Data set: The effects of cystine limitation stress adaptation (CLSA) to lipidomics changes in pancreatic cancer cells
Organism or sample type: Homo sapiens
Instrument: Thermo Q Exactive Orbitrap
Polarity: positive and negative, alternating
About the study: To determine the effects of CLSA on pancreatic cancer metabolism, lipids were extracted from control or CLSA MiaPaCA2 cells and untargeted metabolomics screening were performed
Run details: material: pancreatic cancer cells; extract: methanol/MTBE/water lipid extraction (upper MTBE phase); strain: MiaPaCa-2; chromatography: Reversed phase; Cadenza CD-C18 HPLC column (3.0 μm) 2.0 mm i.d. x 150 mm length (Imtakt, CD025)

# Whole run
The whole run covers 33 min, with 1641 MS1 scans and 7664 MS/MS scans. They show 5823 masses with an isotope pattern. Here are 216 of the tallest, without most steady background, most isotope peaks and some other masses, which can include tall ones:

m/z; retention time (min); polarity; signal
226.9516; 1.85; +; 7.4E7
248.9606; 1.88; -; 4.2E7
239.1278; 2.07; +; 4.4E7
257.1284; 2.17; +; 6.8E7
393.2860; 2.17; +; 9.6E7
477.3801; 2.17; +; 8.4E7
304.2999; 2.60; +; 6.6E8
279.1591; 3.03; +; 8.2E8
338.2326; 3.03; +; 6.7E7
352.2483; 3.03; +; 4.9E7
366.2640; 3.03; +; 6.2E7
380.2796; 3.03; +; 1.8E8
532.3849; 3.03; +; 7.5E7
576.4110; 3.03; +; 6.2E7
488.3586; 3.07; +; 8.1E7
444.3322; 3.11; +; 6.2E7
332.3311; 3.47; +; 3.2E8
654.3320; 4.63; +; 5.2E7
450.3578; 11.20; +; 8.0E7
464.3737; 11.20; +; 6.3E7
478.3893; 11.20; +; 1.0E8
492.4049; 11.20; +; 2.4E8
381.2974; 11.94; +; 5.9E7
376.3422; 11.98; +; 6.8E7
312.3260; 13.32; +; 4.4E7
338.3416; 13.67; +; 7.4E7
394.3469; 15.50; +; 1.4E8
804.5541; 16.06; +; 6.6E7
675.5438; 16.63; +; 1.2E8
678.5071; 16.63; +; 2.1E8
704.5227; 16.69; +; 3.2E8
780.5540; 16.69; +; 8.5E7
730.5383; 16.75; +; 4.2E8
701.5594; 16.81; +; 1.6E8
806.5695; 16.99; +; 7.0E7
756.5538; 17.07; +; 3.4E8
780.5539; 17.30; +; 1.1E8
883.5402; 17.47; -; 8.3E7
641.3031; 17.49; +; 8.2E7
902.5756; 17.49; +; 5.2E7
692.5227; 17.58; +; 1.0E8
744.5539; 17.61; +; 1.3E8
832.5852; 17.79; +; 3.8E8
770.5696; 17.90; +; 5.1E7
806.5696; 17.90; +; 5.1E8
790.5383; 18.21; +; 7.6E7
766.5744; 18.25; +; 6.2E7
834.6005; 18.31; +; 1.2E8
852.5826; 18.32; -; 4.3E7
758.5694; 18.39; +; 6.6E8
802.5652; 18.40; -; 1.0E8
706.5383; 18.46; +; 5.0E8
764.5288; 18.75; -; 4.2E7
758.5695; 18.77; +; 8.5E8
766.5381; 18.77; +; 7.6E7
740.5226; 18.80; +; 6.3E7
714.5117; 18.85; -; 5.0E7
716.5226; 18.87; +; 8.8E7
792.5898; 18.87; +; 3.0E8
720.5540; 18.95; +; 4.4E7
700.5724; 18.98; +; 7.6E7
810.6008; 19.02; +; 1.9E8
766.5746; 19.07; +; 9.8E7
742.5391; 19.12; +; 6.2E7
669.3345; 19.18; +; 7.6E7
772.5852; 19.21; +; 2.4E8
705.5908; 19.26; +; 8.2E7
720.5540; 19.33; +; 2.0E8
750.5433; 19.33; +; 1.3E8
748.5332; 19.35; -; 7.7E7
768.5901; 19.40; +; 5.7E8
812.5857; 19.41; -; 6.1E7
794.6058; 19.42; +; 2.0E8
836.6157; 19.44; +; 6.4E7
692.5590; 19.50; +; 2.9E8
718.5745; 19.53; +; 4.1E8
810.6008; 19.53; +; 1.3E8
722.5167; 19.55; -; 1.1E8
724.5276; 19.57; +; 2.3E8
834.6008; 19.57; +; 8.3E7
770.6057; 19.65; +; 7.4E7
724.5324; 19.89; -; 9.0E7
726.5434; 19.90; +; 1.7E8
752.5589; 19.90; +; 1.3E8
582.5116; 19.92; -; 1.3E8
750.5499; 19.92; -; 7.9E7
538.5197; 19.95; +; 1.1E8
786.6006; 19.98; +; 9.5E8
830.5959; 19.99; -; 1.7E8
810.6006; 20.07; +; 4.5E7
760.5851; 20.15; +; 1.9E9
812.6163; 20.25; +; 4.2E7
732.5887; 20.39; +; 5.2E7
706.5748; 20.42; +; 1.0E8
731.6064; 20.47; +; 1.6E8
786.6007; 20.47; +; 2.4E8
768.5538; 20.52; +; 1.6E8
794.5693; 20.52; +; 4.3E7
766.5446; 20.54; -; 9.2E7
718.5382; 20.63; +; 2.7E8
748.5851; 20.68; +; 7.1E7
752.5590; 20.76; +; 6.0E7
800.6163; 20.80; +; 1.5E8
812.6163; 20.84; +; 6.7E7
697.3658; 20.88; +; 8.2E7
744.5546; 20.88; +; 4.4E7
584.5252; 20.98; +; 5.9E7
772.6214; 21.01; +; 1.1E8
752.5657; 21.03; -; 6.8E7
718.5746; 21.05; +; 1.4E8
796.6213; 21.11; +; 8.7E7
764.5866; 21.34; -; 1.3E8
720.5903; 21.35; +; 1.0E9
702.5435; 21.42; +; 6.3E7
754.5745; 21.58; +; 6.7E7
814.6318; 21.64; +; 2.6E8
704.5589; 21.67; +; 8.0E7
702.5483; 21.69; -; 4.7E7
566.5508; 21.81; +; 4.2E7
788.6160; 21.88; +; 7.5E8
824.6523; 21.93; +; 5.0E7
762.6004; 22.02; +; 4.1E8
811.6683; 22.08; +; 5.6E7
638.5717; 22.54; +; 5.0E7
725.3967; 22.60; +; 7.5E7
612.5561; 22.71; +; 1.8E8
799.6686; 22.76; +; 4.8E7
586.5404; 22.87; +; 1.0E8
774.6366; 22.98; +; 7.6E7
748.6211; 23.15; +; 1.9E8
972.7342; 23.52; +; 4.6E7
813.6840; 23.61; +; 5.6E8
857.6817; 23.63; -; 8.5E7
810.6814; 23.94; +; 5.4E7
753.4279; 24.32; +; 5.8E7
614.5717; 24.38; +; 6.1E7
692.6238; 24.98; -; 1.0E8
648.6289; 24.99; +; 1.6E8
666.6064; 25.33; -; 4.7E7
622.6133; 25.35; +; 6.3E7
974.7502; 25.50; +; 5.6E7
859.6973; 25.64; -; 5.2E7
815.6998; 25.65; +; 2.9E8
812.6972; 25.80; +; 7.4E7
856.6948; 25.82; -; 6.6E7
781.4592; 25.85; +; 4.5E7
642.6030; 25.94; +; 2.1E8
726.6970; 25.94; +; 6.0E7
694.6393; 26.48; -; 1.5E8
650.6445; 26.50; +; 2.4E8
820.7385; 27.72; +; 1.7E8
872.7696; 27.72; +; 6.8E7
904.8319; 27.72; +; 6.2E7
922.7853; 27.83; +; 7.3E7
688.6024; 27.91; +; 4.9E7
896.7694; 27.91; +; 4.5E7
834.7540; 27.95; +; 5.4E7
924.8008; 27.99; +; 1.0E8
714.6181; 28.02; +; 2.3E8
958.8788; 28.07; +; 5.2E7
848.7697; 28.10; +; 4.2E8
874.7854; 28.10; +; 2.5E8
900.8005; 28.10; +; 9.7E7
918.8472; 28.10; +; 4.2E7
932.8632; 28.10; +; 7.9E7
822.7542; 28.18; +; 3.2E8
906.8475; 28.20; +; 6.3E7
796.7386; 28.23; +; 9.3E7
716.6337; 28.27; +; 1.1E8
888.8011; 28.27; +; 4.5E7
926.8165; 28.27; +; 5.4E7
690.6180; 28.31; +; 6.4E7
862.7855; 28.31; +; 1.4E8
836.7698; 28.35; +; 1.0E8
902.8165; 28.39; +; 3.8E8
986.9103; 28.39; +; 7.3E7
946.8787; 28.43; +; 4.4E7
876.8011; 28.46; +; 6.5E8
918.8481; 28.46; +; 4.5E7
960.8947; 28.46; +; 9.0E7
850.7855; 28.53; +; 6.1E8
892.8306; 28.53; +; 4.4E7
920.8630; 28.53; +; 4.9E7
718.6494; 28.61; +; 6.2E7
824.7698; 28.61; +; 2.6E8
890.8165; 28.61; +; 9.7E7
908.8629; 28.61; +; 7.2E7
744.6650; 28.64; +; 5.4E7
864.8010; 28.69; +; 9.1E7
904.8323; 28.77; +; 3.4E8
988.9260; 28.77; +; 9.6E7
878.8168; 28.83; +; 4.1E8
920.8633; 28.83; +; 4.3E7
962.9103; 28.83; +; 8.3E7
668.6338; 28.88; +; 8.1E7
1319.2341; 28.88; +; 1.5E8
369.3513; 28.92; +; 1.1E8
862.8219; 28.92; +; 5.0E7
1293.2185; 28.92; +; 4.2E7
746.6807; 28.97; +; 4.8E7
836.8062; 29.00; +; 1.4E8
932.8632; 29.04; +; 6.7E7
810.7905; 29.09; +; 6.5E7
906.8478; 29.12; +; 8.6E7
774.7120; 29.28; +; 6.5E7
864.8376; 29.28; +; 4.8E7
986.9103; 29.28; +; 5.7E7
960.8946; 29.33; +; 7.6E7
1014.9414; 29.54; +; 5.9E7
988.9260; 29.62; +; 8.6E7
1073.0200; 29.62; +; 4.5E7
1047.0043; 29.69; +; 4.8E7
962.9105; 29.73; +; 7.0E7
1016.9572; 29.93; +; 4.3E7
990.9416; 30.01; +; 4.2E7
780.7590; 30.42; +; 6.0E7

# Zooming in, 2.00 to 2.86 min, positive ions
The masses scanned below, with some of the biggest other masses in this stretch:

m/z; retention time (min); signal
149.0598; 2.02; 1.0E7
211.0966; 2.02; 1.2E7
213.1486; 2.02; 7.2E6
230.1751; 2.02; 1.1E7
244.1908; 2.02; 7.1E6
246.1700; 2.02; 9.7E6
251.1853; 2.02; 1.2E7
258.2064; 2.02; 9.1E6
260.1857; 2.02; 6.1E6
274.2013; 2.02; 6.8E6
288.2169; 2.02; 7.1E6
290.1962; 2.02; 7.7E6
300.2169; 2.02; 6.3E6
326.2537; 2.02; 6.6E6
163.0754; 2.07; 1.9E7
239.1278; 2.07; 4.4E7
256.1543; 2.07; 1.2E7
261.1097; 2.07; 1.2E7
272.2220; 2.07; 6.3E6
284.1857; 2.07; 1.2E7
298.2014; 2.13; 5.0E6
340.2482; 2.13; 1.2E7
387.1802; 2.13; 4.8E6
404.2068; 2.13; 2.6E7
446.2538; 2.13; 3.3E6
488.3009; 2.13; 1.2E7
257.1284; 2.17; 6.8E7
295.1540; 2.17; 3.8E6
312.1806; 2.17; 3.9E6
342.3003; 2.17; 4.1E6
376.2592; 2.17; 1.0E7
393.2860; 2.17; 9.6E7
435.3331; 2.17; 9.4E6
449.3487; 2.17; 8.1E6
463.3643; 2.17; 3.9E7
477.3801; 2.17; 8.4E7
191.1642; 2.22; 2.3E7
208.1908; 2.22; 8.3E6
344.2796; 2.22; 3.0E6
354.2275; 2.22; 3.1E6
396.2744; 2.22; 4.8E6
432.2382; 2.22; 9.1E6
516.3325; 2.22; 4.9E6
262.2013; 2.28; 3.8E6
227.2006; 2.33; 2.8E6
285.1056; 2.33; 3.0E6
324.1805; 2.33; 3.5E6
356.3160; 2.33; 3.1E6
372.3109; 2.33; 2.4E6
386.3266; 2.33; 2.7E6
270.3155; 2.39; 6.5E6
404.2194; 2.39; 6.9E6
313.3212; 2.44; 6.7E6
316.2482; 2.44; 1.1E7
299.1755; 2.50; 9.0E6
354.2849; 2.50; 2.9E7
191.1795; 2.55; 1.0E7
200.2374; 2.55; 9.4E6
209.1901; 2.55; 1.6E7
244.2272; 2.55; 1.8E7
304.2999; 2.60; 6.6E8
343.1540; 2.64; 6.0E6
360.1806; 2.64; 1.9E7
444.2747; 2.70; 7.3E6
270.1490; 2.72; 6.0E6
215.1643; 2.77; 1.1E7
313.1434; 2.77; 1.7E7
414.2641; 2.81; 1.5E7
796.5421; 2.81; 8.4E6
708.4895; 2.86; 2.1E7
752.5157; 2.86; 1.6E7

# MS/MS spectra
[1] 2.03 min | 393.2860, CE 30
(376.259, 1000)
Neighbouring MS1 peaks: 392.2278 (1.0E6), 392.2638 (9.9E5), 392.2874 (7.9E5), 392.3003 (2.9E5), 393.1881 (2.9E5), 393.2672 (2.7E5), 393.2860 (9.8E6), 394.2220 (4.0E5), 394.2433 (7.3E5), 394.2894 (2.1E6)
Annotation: Ion formula probably C21H37N4O3+. Confidence 0.89.
Peaks:
- 376.259 C21H34N3O3+ loss of NH3

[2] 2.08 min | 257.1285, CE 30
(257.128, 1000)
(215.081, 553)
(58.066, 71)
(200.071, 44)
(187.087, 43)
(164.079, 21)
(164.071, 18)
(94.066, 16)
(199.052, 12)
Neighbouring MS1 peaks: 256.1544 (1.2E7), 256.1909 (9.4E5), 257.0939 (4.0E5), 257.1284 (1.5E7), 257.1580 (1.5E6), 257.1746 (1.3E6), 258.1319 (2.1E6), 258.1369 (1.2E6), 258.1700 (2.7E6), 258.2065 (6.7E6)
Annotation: Ion formula C15H17N2O2+; adduct and structure open. Confidence 0.98.
Peaks:
- 257.128 C15H17N2O2+ precursor
- 215.081 C12H11N2O2+ loss of C3H6
- 200.071 C12H10NO2+ loss of C3H7N
- 187.087 C11H11N2O+ loss of C4H6O
- 58.066 C3H8N+

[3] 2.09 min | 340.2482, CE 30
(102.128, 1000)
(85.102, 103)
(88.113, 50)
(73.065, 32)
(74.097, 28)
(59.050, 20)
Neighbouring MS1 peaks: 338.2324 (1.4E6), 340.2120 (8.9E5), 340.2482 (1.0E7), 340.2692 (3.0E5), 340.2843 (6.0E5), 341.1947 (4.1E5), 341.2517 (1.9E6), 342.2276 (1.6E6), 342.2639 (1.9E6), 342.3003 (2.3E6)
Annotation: Ion formula C19H34NO4+; adduct and structure open. Confidence 0.93.
Peaks:
- 85.102 C6H13+

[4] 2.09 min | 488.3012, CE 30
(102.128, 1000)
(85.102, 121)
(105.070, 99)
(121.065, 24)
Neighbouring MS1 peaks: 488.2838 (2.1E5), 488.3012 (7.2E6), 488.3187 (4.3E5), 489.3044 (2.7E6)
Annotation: Ranked ion formulas (unconfirmed): C28H42NO6+ 0.82. Under C28H42NO6+: fragment formulas: 105.070 C8H9+, 102.128 C6H16N+, 85.102 C6H13+.

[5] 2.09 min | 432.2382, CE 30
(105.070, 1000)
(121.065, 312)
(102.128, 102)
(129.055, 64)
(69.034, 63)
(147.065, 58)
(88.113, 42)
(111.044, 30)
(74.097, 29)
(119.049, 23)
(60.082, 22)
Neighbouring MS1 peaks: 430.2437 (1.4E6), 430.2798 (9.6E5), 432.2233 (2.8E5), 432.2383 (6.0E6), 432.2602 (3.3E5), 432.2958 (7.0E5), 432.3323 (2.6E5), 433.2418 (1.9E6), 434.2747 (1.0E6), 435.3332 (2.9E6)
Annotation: Ion formula probably C24H34NO6+. Confidence 0.85.
Peaks:
- 147.065 C6H11O4+
- 129.055 C6H9O3+
- 121.065 C8H9O+
- 105.070 C8H9+
- 102.128 C6H16N+
- 88.113 C5H14N+
- 69.034 C4H5O+

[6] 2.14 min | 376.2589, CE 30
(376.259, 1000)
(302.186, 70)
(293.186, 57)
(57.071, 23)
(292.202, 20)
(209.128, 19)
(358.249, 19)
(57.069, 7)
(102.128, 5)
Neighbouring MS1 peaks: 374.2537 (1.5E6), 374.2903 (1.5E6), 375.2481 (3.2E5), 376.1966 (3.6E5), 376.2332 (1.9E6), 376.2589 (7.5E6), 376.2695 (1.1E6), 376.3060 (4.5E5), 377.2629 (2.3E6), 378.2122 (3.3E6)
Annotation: Appears at about the same time as scan 1, which has this ion among its fragments, so it may be a piece broken off in the ion source. Going by this scan only: Ion formula C21H34N3O3+; adduct and structure open. Confidence 0.93.
Peaks:
- 376.259 C21H34N3O3+ precursor
- 358.249 C21H32N3O2+ loss of H2O
- 302.186 C17H24N3O2+ loss of C4H10O
- 293.186 C16H25N2O3+ loss of C5H9N
- 292.202 C16H26N3O2+ loss of C5H8O
- 209.128 C11H17N2O2+
- 102.128 C6H16N+
- 57.071 C4H9+
- 57.069 C4H9+

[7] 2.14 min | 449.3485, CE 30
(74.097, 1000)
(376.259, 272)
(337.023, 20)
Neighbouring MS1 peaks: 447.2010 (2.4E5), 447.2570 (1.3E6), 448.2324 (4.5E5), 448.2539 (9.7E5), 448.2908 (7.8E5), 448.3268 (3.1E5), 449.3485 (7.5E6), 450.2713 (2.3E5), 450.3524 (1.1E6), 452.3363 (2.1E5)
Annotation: Ranked ion formulas (unconfirmed): C25H45N4O3+ 0.72. If right, neutral C25H44N4O3, [M+H]+. Under C25H45N4O3+: peaks explained: 376.259 C21H34N3O3+, 74.097 C4H12N+.

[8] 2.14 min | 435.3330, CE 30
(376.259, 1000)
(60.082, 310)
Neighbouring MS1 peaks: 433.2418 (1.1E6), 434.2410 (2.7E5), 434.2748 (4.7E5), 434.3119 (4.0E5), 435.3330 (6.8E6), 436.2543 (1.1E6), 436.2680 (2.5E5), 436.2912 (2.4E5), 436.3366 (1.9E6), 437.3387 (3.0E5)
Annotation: Neutral losses: C3H9N to 376.259. Ranked ion formulas (unconfirmed): C24H43N4O3+ 0.85. If right, neutral C24H42N4O3, [M+H]+. Under C24H43N4O3+: fragment formulas: 376.259 C21H34N3O3+, 60.082 C3H10N+.

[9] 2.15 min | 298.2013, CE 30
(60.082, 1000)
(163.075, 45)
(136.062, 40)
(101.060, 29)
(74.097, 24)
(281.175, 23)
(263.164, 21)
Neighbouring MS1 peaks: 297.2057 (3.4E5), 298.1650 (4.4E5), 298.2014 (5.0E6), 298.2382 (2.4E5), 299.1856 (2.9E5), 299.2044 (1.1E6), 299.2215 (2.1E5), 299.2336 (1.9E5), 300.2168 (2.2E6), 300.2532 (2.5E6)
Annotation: Ion formula probably C16H28NO4+. Confidence 0.76.
Peaks:
- 163.075 C10H11O2+

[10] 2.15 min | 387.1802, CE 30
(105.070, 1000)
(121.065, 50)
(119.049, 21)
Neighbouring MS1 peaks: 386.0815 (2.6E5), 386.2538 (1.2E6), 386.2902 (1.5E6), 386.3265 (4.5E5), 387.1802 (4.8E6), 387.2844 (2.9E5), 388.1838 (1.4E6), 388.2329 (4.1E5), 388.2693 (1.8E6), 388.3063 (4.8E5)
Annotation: Ion formula C22H27O6+; adduct and structure open. Confidence 1.00.
Peaks:
- 121.065 C8H9O+
- 105.070 C8H9+

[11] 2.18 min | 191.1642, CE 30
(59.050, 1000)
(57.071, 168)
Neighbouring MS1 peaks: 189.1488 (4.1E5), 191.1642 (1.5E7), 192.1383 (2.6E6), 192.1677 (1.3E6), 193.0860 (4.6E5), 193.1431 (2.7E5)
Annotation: Likely formula C10H22O3 ([M+H]+, ion C10H23O3+). Confidence 0.99.
Peaks:
- 59.050 C3H7O+
- 57.071 C4H9+
Chance of each structure for C10H22O3 [M+H]+:
- 1-(1-butoxypropan-2-yloxy)propan-2-ol, CCCCOCC(C)OCC(C)O 24%
- 2-(2-butoxypropoxy)propan-1-ol, CCCCOC(C)COC(C)CO 5%
- 3-(3-butoxypropoxy)propan-1-ol, CCCCOCCCOCCCO (in silico) 3%
- not listed 68%

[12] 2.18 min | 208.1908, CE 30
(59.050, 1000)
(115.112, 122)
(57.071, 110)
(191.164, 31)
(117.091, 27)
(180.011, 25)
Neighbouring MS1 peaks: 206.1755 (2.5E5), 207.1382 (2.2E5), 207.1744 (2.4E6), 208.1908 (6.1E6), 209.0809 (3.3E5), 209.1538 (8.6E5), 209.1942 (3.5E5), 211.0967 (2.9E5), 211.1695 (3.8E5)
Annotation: Appears at about the same time as scan 11, and the two masses fit one molecule, C10H22O3, as [M+H]+ there and [M+NH4]+ here. The ion is then C10H26NO3+.
Peaks:
- 115.112 C7H15O+
- 59.050 C3H7O+
- 57.071 C4H9+
Chance of each structure for C10H22O3 [M+NH4]+:
- 1-(1-butoxypropan-2-yloxy)propan-2-ol, CCCCOCC(C)OCC(C)O 12%
- not listed 88%

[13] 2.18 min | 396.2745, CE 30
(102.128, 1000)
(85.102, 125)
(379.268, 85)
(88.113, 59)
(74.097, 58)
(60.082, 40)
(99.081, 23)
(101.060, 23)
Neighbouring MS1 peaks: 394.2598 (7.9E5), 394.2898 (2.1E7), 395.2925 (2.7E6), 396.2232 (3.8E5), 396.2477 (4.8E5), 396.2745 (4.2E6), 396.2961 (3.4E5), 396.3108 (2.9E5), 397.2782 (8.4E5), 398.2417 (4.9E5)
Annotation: Ion formula probably C22H38NO5+. Confidence 0.59.
Peaks:
- 102.128 C6H16N+
- 88.113 C5H14N+
- 85.102 C6H13+
- 74.097 C4H12N+

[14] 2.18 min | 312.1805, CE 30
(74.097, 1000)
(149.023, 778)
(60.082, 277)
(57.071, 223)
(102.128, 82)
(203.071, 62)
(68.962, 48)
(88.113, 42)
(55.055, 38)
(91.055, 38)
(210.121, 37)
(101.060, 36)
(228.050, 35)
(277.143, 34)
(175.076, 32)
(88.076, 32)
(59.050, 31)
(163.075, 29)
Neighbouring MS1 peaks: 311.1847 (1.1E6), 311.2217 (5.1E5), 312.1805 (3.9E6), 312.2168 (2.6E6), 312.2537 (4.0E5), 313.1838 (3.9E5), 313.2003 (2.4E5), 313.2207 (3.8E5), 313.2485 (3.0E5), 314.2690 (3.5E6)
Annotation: Ion formula probably C16H26NO5+. Confidence 0.57. Class: Benzene and substituted derivatives.
Peaks:
- 149.023 C8H5O3+
- 102.128 C6H16N+
- 88.113 C5H14N+
- 74.097 C4H12N+
- 60.082 C3H10N+
- 57.071 C4H9+

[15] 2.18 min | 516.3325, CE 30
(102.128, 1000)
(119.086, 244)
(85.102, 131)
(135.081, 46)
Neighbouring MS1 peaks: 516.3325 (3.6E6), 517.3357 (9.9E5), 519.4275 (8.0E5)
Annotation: The ion is best explained as C30H46NO6+.
Peaks:
- 135.081 C9H11O+
- 119.086 C9H11+
- 102.128 C6H16N+
- 85.102 C6H13+

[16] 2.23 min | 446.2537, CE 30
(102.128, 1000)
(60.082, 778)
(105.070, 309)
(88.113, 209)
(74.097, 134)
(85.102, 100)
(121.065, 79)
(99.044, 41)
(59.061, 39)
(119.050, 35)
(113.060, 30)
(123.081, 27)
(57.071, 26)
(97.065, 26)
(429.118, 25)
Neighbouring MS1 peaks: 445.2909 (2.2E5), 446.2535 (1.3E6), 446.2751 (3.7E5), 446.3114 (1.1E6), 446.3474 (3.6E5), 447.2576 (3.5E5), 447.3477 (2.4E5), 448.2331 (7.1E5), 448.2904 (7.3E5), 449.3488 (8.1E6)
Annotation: Ranked ion formulas (unconfirmed): C25H36NO6+ 0.75. Under C25H36NO6+: assigned ions: 121.065 C8H9O+, 105.070 C8H9+, 102.128 C6H16N+, 99.044 C5H7O2+, 88.113 C5H14N+, 85.102 C6H13+, 74.097 C4H12N+, 60.082 C3H10N+. The spectrum may be mixed.

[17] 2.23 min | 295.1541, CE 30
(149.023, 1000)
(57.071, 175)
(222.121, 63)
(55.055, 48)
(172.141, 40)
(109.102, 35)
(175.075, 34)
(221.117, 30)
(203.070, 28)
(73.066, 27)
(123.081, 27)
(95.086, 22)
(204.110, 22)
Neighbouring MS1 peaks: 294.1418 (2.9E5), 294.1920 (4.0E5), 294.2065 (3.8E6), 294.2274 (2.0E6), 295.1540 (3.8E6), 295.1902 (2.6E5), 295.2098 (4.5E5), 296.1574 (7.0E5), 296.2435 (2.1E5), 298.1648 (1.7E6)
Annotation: Likely formula C16H22O5 ([M+H]+, ion C16H23O5+). Confidence 0.96.
Peaks:
- 149.023 C8H5O3+
- 57.071 C4H9+
- 55.055 C4H7+

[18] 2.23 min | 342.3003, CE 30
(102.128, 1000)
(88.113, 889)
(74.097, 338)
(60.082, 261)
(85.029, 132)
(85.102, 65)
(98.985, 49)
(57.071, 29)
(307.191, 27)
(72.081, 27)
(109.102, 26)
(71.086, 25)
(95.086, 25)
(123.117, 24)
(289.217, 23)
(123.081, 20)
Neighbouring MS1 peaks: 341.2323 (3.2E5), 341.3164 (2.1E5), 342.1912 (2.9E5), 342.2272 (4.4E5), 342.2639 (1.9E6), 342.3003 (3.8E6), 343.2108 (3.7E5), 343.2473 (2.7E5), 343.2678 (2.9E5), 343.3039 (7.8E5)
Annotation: Ion formula probably C20H40NO3+. Confidence 0.82.
Peaks:
- 102.128 C6H16N+
- 88.113 C5H14N+
- 85.102 C6H13+
- 85.029 C4H5O2+
- 74.097 C4H12N+
- 60.082 C3H10N+

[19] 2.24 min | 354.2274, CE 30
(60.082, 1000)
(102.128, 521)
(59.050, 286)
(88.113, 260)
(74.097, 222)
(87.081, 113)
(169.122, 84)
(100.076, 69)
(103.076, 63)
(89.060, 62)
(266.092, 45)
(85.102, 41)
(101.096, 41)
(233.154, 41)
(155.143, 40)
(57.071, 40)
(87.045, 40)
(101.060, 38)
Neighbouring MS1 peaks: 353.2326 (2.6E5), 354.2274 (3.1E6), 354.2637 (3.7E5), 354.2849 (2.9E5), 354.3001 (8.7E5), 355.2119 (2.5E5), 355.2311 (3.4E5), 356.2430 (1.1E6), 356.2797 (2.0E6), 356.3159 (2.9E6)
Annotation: Ion formula probably C19H32NO5+. The call may need more than this one scan. Confidence 0.63.
Peaks:
- 233.154 C15H21O2+
- 169.122 C10H17O2+
- 155.143 C10H19O+
- 103.076 C5H11O2+
- 102.128 C6H16N+
- 101.096 C6H13O+
- 100.076 C5H10NO+
- 88.113 C5H14N+
- 87.081 C5H11O+
- 85.102 C6H13+
- 74.097 C4H12N+
- 60.082 C3H10N+
- 59.050 C3H7O+

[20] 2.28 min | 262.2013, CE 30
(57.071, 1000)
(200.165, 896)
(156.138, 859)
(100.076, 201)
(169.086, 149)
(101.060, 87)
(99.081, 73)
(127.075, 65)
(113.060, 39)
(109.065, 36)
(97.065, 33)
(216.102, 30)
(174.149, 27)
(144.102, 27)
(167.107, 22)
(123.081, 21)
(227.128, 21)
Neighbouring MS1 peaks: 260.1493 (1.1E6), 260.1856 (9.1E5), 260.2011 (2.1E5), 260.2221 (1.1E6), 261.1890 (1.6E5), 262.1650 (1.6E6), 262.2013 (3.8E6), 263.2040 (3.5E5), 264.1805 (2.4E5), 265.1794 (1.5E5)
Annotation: Likely formula C13H27NO4 ([M+H]+, ion C13H28NO4+). Confidence 0.75.
Peaks:
- 200.165 C11H22NO2+ loss of C2H6O2
- 156.138 C9H18NO+
- 127.075 C7H11O2+
- 101.060 C5H9O2+
- 100.076 C5H10NO+
- 99.081 C6H11O+
- 57.071 C4H9+
Chance of each structure for C13H27NO4 [M+H]+:
- CCCCN(CCCC)C(=O)OCCOCCO (in silico) 14%
- not listed 86%

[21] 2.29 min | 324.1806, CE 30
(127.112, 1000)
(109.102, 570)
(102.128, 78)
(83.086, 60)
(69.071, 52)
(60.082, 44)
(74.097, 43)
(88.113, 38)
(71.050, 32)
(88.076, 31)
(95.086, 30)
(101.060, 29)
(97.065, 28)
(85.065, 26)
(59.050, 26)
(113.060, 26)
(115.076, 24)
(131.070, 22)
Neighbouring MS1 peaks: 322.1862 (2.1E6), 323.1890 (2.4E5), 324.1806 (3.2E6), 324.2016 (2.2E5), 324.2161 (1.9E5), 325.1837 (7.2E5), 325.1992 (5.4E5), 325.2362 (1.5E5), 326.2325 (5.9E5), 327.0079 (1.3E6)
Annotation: Ion formula probably C17H26NO5+. Confidence 0.75.
Peaks:
- 127.112 C8H15O+
- 109.102 C8H13+
- 83.086 C6H11+
- 69.071 C5H9+

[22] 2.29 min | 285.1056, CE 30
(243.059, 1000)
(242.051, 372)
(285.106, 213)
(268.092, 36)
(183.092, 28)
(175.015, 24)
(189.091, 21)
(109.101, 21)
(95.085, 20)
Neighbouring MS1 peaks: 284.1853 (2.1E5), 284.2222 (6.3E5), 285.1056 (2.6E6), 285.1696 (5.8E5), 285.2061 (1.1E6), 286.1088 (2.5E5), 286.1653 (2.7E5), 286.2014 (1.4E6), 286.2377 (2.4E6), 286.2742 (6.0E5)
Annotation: Ion formula probably C16H17N2OS+. Confidence 0.56.
Peaks:
- 285.106 C16H17N2OS+ precursor
- 243.059 C13H11N2OS+ loss of C3H6
- 242.051 C13H10N2OS+•

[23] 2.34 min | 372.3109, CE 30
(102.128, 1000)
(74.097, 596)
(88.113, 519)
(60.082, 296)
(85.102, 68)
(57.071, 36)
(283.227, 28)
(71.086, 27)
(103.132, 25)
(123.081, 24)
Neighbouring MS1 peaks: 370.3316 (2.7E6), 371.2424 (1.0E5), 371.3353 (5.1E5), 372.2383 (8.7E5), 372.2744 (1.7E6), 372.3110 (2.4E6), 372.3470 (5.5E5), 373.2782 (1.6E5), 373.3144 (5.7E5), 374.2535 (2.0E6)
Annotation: Ion formula C21H42NO4+; adduct and structure open. Confidence 0.97.
Peaks:
- 85.102 C6H13+

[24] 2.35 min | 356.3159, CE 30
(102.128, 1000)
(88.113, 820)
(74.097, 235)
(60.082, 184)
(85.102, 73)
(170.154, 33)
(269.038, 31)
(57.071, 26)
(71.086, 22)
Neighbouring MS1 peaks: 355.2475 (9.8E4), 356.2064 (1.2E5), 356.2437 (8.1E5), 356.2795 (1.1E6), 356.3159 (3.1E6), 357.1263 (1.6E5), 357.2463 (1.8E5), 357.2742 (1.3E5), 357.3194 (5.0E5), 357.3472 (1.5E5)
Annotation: Ion formula C21H42NO3+; adduct and structure open. Confidence 0.99.
Peaks:
- 102.128 C6H16N+
- 88.113 C5H14N+
- 85.102 C6H13+
- 74.097 C4H12N+
- 60.082 C3H10N+

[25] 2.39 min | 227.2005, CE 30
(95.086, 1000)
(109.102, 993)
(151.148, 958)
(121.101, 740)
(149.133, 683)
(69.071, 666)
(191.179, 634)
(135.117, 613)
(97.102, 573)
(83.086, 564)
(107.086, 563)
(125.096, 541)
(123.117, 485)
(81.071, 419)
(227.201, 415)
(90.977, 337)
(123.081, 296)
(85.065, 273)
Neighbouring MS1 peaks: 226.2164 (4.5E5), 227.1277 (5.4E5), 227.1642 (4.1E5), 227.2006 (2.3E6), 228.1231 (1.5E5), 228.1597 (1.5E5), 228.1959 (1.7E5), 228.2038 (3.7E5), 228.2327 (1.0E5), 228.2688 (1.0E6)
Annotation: Ion formula C14H27O2+; adduct and structure open. Confidence 1.00.
Peaks:
- 227.201 C14H27O2+ precursor
- 191.179 C14H23+ loss of 2 H2O
- 151.148 C11H19+ loss of C3H8O2
- 149.133 C11H17+
- 125.096 C8H13O+
- 123.117 C9H15+
- 123.081 C8H11O+
- 121.101 C9H13+
- 109.102 C8H13+
- 107.086 C8H11+
- 97.102 C7H13+
- 95.086 C7H11+
- 85.065 C5H9O+
- 83.086 C6H11+
- 81.071 C6H9+
- 69.071 C5H9+

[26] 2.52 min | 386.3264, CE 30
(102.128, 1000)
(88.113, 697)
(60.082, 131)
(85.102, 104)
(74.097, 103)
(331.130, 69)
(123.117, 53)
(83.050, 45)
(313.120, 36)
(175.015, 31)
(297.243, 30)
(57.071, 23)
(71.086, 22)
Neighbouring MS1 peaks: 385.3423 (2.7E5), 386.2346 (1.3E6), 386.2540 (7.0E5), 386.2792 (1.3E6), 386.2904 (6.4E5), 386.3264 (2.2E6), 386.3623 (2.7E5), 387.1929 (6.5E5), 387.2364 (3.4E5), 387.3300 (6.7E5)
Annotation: Ion formula C22H44NO4+; adduct and structure open. Confidence 0.92. Class: Fatty Acyls.
Peaks:
- 123.117 C9H15+
- 102.128 C6H16N+
- 88.113 C5H14N+
- 85.102 C6H13+
- 83.050 C5H7O+
- 74.097 C4H12N+
- 60.082 C3H10N+
Chance of each structure for C22H40O4 [M+NH4]+:
- Octadecyl fumarate, CCCCCCCCCCCCCCCCCCOC(=O)C=CC(=O)O 25%
- not listed 75%

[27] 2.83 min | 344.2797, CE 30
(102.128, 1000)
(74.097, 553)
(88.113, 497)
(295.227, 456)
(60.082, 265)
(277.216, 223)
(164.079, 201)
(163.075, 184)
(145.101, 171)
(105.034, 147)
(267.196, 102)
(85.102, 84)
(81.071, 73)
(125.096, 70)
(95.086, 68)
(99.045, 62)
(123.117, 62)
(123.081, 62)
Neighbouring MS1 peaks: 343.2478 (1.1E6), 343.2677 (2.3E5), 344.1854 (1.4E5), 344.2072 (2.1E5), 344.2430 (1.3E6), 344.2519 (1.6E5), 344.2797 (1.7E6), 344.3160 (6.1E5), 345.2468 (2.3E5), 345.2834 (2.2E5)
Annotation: Ion formula C19H38NO4+; adduct and structure open. Confidence 0.99. Class: Fatty Acyls.
Peaks:
- 295.227 C18H31O3+
- 277.216 C18H29O2+
- 267.196 C16H27O3+
- 163.075 C10H11O2+
- 145.101 C11H13+
- 125.096 C8H13O+
- 123.117 C9H15+
- 123.081 C8H11O+
- 105.034 C7H5O+
- 99.045 C5H7O2+
- 95.086 C7H11+
- 85.102 C6H13+
- 81.071 C6H9+

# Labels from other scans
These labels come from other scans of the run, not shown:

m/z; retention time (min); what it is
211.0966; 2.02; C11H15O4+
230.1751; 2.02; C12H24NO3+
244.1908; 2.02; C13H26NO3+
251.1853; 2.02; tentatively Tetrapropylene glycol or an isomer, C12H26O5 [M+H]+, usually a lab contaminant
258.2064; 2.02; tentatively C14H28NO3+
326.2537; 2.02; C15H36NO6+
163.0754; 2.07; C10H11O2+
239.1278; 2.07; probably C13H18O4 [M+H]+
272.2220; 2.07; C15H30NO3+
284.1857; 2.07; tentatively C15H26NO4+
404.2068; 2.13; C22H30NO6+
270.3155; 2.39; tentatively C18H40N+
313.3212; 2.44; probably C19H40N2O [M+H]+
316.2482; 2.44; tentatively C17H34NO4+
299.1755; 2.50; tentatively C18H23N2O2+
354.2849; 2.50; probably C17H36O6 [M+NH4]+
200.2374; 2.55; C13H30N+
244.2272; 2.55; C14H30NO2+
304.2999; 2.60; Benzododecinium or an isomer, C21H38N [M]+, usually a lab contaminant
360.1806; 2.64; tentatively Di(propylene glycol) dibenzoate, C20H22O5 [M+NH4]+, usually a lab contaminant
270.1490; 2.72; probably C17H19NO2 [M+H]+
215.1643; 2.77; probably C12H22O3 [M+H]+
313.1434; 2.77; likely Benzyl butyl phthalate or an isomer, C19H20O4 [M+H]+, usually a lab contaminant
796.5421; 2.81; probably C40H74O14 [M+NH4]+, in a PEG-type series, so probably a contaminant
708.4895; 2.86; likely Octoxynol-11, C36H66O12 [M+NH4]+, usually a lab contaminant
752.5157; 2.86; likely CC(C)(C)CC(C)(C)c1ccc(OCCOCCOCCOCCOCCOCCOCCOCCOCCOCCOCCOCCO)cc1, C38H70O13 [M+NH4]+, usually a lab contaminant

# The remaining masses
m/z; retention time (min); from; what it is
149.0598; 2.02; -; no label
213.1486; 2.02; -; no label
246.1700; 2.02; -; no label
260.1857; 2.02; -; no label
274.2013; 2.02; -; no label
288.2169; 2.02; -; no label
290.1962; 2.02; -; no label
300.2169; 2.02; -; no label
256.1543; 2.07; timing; probably [M+NH4]+ of the molecule that gives 239.1278 (C13H18O4)
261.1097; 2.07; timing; probably [M+Na]+ of the molecule that gives 239.1278 (C13H18O4)
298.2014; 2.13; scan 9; tentatively C16H28NO4+
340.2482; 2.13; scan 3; C19H34NO4+
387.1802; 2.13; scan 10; C22H27O6+
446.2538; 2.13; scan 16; no label
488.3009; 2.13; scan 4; no label
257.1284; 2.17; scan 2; C15H17N2O2+
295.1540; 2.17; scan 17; probably C16H22O5 [M+H]+
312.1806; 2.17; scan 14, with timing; probably [M+NH4]+ of the molecule that gives 295.1540 (C16H22O5)
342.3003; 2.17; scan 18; tentatively C20H40NO3+
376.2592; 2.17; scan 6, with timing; C21H34N3O3+, probably an in-source fragment of the molecule that gives 393.2860 (tentatively C21H37N4O3+)
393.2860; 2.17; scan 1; tentatively C21H37N4O3+
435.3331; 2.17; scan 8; no label
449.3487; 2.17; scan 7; no label
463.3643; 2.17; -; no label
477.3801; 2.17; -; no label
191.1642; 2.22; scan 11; probably C10H22O3 [M+H]+
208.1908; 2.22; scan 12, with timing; probably [M+NH4]+ of the molecule that gives 191.1642 (C10H22O3)
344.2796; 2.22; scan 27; C19H38NO4+
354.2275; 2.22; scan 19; tentatively C19H32NO5+
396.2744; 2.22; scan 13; tentatively C22H38NO5+
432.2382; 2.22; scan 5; tentatively C24H34NO6+
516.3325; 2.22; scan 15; C30H46NO6+
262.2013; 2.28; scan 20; probably C13H27NO4 [M+H]+
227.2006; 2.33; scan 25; C14H27O2+
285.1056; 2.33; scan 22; tentatively C16H17N2OS+
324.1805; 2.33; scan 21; tentatively C17H26NO5+
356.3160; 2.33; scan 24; C21H42NO3+
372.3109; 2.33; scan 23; C21H42NO4+
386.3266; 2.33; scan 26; C22H44NO4+
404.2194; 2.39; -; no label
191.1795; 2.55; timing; probably [M+H-2H2O]+ of the molecule that gives 244.2272 (C14H26O2)
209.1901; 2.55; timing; probably [M+H-H2O]+ of the molecule that gives 244.2272 (C14H26O2)
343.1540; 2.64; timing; probably [M+H]+ of the molecule that gives 360.1806 (tentatively Di(propylene glycol) dibenzoate), usually a lab contaminant
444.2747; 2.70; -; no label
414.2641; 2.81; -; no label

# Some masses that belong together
- At 2.07 min, 3 masses probably come from one molecule, C13H18O4: 239.1278 [M+H]+, 261.1097 [M+Na]+ and 256.1543 [M+NH4]+.
- At 2.17 min, 2 masses probably come from one molecule, C16H22O5: 295.1540 [M+H]+ and 312.1806 [M+NH4]+.
- At 2.22 min, 2 masses probably come from one molecule, C10H22O3: 191.1642 [M+H]+ and 208.1908 [M+NH4]+.
- At 2.55 min, 3 masses probably come from one molecule, C14H26O2: 244.2272 [M+NH4]+, 209.1901 [M+H-H2O]+ and 191.1795 [M+H-2H2O]+.
- At 2.64 min, 2 masses probably come from one molecule, tentatively Di(propylene glycol) dibenzoate (C20H22O5), usually a lab contaminant: 360.1806 [M+NH4]+ and 343.1540 [M+H]+.